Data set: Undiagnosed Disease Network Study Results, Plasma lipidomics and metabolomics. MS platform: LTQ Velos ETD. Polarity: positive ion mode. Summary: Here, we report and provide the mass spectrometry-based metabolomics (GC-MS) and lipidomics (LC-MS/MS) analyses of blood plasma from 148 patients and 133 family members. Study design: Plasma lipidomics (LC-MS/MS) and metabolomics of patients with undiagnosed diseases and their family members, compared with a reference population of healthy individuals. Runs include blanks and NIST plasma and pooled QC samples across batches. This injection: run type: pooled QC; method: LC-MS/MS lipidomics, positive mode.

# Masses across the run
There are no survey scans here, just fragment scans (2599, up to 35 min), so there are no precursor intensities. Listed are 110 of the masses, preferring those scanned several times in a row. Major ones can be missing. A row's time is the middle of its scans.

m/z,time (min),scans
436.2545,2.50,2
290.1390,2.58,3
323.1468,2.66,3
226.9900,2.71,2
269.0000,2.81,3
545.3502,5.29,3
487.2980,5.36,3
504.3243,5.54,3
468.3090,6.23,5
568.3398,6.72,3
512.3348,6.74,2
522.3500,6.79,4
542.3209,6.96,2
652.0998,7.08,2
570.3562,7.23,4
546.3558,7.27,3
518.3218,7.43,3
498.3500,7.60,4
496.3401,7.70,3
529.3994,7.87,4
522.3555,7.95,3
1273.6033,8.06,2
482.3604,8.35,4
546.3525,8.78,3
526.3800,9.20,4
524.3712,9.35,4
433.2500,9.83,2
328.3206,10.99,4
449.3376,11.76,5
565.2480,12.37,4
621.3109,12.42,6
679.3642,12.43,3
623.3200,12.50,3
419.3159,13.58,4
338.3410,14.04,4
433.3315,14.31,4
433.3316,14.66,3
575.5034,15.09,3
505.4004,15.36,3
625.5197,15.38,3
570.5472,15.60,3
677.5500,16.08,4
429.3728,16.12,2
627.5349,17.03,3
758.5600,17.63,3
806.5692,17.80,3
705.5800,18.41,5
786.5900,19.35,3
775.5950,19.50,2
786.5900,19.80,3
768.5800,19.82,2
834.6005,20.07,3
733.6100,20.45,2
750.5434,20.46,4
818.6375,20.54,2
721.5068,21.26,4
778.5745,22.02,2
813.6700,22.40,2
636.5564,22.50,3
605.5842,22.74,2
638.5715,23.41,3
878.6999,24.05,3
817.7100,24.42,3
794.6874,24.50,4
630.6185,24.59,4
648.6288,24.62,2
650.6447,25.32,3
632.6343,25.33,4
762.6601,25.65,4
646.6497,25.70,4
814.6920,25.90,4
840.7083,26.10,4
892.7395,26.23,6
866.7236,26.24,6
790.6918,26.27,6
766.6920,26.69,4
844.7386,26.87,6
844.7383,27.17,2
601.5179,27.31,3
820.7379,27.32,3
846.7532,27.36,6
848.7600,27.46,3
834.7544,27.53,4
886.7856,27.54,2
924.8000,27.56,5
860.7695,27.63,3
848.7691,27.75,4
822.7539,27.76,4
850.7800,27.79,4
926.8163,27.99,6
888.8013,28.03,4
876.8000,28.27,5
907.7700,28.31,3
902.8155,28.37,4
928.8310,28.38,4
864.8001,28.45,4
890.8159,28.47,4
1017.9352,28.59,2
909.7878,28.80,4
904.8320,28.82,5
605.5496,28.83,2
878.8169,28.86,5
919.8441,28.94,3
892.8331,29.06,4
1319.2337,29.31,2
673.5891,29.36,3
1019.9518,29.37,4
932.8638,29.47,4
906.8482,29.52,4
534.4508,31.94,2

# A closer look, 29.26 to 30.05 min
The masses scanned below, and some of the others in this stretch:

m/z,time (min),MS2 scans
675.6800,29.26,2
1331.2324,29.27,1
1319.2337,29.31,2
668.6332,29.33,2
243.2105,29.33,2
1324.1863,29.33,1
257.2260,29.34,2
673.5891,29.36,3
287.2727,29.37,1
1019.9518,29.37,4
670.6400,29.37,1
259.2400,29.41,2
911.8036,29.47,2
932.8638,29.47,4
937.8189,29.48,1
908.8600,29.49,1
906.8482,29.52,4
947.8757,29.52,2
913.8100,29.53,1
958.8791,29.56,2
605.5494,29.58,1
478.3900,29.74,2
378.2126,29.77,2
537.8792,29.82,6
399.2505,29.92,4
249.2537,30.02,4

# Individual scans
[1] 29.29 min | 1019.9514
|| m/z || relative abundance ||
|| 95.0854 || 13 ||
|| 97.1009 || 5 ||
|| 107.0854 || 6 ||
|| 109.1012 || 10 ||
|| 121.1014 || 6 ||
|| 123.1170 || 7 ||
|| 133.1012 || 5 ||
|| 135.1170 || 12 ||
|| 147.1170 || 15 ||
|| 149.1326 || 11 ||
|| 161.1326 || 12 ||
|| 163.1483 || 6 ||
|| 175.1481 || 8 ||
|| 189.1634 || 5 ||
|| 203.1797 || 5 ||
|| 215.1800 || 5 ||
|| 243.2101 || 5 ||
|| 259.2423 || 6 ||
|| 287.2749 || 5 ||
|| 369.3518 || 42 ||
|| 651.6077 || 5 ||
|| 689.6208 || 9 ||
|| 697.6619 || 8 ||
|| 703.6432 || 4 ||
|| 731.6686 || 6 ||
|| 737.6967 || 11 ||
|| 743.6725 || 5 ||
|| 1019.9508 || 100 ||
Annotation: C72H123O2+; most likely C72H122O2 as [M+H]+. No structure assigned. This scan alone may not settle the call.
Ranked candidates for C72H122O2 [M+H]+: CC(C)CCCC(C)C1CCC2C3CC=C4CC(CCCCCCCCC=CCCCCCCCC(=O)OC5CCC6(C)C(=CCC7C6CCC6(C)C(C(C)CCCC(C)C)CCC76)C5)CCC4(C)C3CCC12C (0.25); none of these (0.75)

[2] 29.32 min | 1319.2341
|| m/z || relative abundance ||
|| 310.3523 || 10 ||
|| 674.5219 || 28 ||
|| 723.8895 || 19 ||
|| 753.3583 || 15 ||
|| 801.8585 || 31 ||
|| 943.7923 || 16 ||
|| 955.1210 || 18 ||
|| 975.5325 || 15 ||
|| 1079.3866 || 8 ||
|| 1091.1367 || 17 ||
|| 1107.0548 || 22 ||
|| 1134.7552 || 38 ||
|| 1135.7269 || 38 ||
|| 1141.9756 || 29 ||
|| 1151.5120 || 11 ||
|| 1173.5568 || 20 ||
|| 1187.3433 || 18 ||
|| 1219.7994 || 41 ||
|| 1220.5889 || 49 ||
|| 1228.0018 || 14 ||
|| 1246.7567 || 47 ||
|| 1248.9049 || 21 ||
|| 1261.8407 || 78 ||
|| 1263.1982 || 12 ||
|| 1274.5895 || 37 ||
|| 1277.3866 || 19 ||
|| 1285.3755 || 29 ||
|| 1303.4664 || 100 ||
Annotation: The ion is C90H160NO4+. This ion alone may not settle the call. Much of the strong signal is not assigned to this ion.

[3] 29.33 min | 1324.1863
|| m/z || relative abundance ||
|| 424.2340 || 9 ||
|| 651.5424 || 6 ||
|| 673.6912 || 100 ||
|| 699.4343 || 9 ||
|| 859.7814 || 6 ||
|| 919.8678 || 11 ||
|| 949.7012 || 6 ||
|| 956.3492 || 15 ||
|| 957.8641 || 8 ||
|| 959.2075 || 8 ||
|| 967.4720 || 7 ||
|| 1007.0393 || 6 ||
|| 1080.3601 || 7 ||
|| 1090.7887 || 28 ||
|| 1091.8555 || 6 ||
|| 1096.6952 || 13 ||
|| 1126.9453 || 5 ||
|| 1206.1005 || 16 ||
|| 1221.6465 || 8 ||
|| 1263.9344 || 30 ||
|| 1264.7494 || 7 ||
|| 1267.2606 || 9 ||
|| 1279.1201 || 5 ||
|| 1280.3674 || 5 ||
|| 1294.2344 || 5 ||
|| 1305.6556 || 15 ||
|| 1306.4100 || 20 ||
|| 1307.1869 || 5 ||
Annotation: The ion is C90H156NaO4+. This ion alone may not settle the call.

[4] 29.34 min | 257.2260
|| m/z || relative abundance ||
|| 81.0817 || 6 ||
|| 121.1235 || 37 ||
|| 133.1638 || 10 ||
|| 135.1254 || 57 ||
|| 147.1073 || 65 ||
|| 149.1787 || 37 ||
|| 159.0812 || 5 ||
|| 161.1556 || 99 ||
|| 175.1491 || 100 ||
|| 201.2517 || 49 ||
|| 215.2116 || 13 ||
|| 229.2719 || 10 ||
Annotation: The ion is C19H29+. This scan alone may not settle the call. Much of the strong signal is not assigned to this ion.

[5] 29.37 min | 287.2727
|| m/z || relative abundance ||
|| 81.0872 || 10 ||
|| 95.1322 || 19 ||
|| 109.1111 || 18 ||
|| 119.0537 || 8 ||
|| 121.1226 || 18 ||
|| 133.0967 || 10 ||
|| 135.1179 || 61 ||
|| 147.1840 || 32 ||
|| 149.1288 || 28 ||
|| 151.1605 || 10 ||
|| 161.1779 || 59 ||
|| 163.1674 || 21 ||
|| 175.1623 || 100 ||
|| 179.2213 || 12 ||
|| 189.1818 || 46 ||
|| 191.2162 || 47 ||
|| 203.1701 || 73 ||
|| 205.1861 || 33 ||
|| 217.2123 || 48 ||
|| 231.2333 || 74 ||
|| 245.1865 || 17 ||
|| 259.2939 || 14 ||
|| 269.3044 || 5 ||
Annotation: No annotation.

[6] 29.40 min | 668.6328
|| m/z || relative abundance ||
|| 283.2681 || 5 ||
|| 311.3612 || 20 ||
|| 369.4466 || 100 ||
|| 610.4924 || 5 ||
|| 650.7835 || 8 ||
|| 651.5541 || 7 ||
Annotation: Best ion formula, uncertain: C45H82NO2+. This scan alone may not settle the call.

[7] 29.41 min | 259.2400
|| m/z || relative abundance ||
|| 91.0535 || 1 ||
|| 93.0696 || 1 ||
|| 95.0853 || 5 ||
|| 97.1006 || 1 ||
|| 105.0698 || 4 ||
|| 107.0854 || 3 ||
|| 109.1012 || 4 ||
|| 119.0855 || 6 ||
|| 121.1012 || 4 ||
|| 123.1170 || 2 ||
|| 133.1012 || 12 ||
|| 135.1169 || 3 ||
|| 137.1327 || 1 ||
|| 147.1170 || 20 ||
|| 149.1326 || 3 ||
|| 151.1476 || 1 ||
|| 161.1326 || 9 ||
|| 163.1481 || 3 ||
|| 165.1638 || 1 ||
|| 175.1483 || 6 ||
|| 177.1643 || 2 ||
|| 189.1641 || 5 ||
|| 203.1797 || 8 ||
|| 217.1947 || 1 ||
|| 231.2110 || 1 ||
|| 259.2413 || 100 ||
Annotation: By mass alone: 123.1170 C9H15+, 109.1012 C8H13+, 107.0854 C8H11+, 105.0698 C8H9+, 95.0853 C7H11+.

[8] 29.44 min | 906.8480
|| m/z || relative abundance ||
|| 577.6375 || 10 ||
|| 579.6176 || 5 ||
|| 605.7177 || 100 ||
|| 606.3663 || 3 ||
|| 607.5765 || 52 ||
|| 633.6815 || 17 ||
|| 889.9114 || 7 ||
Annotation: Best ion formula, uncertain: C57H112NO6+.

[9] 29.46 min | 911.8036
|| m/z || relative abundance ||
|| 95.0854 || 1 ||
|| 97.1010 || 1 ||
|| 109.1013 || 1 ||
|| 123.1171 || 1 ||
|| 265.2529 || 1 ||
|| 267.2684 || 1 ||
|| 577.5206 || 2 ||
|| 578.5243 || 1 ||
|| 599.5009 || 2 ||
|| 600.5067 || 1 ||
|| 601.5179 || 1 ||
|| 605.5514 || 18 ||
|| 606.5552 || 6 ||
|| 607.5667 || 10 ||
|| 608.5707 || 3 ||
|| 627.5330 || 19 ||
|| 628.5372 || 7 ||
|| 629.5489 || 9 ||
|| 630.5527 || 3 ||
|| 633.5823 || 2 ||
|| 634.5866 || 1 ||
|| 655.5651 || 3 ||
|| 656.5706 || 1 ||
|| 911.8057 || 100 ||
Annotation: C57H108NaO6+; most likely C57H108O6 as [M+Na]+. No structure assigned. Class: Glycerolipids.

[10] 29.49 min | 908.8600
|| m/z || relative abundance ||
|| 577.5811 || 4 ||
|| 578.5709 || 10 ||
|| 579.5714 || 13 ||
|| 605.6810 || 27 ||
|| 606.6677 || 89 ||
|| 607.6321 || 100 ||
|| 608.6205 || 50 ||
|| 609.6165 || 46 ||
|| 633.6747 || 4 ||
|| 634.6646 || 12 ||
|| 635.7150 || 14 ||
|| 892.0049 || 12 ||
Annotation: The ion is C57H114NO6+. This scan alone may not settle the call.

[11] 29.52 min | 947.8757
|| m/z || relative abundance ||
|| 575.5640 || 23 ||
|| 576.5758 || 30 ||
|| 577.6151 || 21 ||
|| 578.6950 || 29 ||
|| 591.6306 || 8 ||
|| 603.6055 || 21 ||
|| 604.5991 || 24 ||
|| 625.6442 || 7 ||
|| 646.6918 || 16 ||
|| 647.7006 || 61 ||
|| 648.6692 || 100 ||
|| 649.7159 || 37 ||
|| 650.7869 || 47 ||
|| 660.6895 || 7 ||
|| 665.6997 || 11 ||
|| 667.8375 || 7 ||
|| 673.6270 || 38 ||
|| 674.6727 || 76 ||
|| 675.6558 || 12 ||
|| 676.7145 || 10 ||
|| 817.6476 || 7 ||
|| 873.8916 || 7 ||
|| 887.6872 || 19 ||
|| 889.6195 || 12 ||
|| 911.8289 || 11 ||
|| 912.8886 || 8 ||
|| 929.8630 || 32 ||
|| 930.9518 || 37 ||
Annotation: Mass differences fit H2O to 929.8630. Best ion formula, uncertain: C59H115N2O6+. This scan alone may not settle the call.

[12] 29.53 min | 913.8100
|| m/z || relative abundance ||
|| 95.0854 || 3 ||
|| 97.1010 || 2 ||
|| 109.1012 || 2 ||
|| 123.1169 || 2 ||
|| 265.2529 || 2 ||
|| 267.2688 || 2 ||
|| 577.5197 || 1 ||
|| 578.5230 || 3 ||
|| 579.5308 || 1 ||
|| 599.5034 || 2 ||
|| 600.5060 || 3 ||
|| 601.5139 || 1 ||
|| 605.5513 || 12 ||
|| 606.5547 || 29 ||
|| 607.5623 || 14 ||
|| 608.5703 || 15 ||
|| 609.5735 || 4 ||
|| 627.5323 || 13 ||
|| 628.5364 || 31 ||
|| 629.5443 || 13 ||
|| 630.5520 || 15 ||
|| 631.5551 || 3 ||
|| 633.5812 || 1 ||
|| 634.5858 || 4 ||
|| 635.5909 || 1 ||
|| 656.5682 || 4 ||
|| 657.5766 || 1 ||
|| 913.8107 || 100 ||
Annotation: By mass alone: 109.1012 C8H13+, 97.1010 C7H13+, 95.0854 C7H11+.

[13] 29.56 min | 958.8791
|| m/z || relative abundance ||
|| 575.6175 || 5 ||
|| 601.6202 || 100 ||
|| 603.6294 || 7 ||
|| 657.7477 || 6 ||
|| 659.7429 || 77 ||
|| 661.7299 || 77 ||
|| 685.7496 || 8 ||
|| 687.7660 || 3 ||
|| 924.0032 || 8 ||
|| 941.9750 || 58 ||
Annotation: Best ion formula, uncertain: C61H116NO6+.

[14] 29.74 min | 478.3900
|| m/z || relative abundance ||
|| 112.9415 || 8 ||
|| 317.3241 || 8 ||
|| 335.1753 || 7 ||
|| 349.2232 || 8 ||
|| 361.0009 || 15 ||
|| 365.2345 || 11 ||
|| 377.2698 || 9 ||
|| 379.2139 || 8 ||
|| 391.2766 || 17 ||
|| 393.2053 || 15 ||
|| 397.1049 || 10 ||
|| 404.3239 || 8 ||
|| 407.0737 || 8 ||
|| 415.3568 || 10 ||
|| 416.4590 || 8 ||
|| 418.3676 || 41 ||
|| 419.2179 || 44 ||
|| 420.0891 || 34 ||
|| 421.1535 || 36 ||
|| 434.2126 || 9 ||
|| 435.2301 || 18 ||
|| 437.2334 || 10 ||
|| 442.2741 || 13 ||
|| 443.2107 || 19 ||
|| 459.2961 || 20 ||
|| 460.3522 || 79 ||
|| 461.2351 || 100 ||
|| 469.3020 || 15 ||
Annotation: Mass differences fit C2H4O2 to 418.3676. The ion is C29H52NO4+. This scan alone may not settle the call.

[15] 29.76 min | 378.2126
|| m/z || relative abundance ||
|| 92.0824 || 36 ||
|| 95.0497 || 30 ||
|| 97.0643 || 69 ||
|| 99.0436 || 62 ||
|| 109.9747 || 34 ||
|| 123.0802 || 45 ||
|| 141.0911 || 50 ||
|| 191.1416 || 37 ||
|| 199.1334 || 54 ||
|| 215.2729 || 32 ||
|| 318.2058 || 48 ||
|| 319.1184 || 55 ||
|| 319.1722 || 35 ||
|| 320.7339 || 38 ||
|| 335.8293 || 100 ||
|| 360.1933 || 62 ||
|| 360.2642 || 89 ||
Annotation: Best ion formula, uncertain: C17H32NO8+. This spectrum alone may not be enough to confirm it.

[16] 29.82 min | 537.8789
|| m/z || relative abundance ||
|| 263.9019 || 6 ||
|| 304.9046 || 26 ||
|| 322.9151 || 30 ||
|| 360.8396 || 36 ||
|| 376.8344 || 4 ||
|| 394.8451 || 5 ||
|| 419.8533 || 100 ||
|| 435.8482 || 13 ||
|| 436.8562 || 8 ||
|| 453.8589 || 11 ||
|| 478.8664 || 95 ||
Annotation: Likely inorganic or metal-containing ion.

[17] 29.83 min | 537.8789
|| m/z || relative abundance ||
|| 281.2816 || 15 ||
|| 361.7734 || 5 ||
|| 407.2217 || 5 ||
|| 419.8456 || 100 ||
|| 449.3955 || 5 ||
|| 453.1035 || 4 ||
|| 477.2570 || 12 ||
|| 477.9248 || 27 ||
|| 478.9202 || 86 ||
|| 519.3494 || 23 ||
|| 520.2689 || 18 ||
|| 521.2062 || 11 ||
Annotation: Likely inorganic or metal-containing ion. This scan alone may not settle the call.

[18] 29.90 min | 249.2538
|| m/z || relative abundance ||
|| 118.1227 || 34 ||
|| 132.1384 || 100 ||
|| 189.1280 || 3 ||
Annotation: By mass alone: 132.1384 C7H18NO+, 118.1227 C6H16NO+.

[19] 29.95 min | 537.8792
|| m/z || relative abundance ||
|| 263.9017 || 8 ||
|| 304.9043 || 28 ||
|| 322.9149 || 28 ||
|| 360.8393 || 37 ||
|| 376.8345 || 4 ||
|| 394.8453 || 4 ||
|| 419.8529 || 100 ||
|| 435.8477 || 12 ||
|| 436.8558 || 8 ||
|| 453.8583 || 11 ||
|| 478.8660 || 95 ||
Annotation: Likely inorganic or metal-containing ion.

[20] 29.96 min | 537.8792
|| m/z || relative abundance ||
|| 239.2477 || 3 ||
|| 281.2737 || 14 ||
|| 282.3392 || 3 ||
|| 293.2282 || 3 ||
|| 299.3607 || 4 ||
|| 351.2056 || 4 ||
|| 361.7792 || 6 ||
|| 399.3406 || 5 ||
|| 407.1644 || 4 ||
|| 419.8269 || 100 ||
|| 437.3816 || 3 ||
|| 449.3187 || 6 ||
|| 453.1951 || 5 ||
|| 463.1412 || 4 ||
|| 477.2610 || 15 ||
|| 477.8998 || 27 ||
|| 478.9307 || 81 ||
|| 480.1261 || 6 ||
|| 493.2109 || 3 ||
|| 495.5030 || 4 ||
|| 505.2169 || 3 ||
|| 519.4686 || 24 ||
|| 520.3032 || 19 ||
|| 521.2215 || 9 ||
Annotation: Likely inorganic or metal-containing ion. This scan alone may not settle the call.

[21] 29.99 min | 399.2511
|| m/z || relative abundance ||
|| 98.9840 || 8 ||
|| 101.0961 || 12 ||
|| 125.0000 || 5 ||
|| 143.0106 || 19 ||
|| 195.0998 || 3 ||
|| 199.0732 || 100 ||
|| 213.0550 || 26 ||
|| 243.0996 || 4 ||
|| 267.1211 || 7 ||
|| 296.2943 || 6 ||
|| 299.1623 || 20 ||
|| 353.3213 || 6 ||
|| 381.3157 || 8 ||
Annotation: Likely Tri(butoxyethyl)phosphate, CCCCOCCOP(=O)(OCCOCCCC)OCCOCCCC (C18H39O7P, [M+H]+). Class: Organic phosphoric acids and derivatives.
Ranked candidates for C18H39O7P [M+H]+: Tri(butoxyethyl)phosphate, CCCCOCCOP(=O)(OCCOCCCC)OCCOCCCC (0.89); none of these (0.11)

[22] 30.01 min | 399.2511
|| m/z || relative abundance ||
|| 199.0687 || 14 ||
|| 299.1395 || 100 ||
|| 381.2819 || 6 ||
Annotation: The ion is C18H40O7P+. This scan alone may not settle the call. Much of the strong signal is not assigned to this ion.

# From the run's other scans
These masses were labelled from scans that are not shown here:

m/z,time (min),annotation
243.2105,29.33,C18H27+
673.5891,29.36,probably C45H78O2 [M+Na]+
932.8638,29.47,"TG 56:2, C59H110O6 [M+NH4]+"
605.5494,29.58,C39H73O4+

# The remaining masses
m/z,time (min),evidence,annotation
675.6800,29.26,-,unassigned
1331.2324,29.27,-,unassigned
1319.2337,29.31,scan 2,probably C90H160NO4+ (the spectrum may be mixed)
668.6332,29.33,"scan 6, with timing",probably [M+NH4]+ of the molecule that gives 673.5891 (C45H78O2)
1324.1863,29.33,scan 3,probably C90H156NaO4+
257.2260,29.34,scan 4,probably C19H29+ (the spectrum may be mixed)
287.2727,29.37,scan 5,unassigned
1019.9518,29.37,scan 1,probably C72H122O2 [M+H]+
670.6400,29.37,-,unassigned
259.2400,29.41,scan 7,unassigned
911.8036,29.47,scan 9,probably C57H108O6 [M+Na]+
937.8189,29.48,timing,probably [M+Na]+ of the molecule that gives 932.8638 (TG 56:2)
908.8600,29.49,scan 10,probably C57H114NO6+
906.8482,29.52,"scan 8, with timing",probably [M+NH4]+ of the molecule that gives 911.8036 (C57H108O6)
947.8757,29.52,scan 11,tentatively C59H115N2O6+
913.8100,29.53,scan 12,unassigned
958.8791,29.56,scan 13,tentatively C61H116NO6+
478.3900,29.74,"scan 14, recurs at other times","probably C29H52NO4+ (perhaps background, or a peak's tail)"
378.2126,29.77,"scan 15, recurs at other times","tentatively C17H32NO8+ (perhaps background, or a peak's tail)"
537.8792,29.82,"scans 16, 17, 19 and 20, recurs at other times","probably an inorganic or metal-containing ion (perhaps background, or a peak's tail)"
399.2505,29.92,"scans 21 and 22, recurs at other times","likely Tri(butoxyethyl)phosphate, C18H39O7P [M+H]+, usually a lab contaminant (perhaps background, or a peak's tail)"
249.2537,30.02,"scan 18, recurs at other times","unassigned (perhaps background, or a peak's tail)"

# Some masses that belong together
- At 29.36 min, 2 masses probably come from one molecule, C45H78O2: 673.5891 [M+Na]+ and 668.6332 [M+NH4]+.
- At 29.47 min, 2 masses probably come from one molecule, C57H108O6: 911.8036 [M+Na]+ and 906.8482 [M+NH4]+.
- At 29.47 min, 2 masses probably come from one molecule, TG 56:2 (C59H110O6): 932.8638 [M+NH4]+ and 937.8189 [M+Na]+.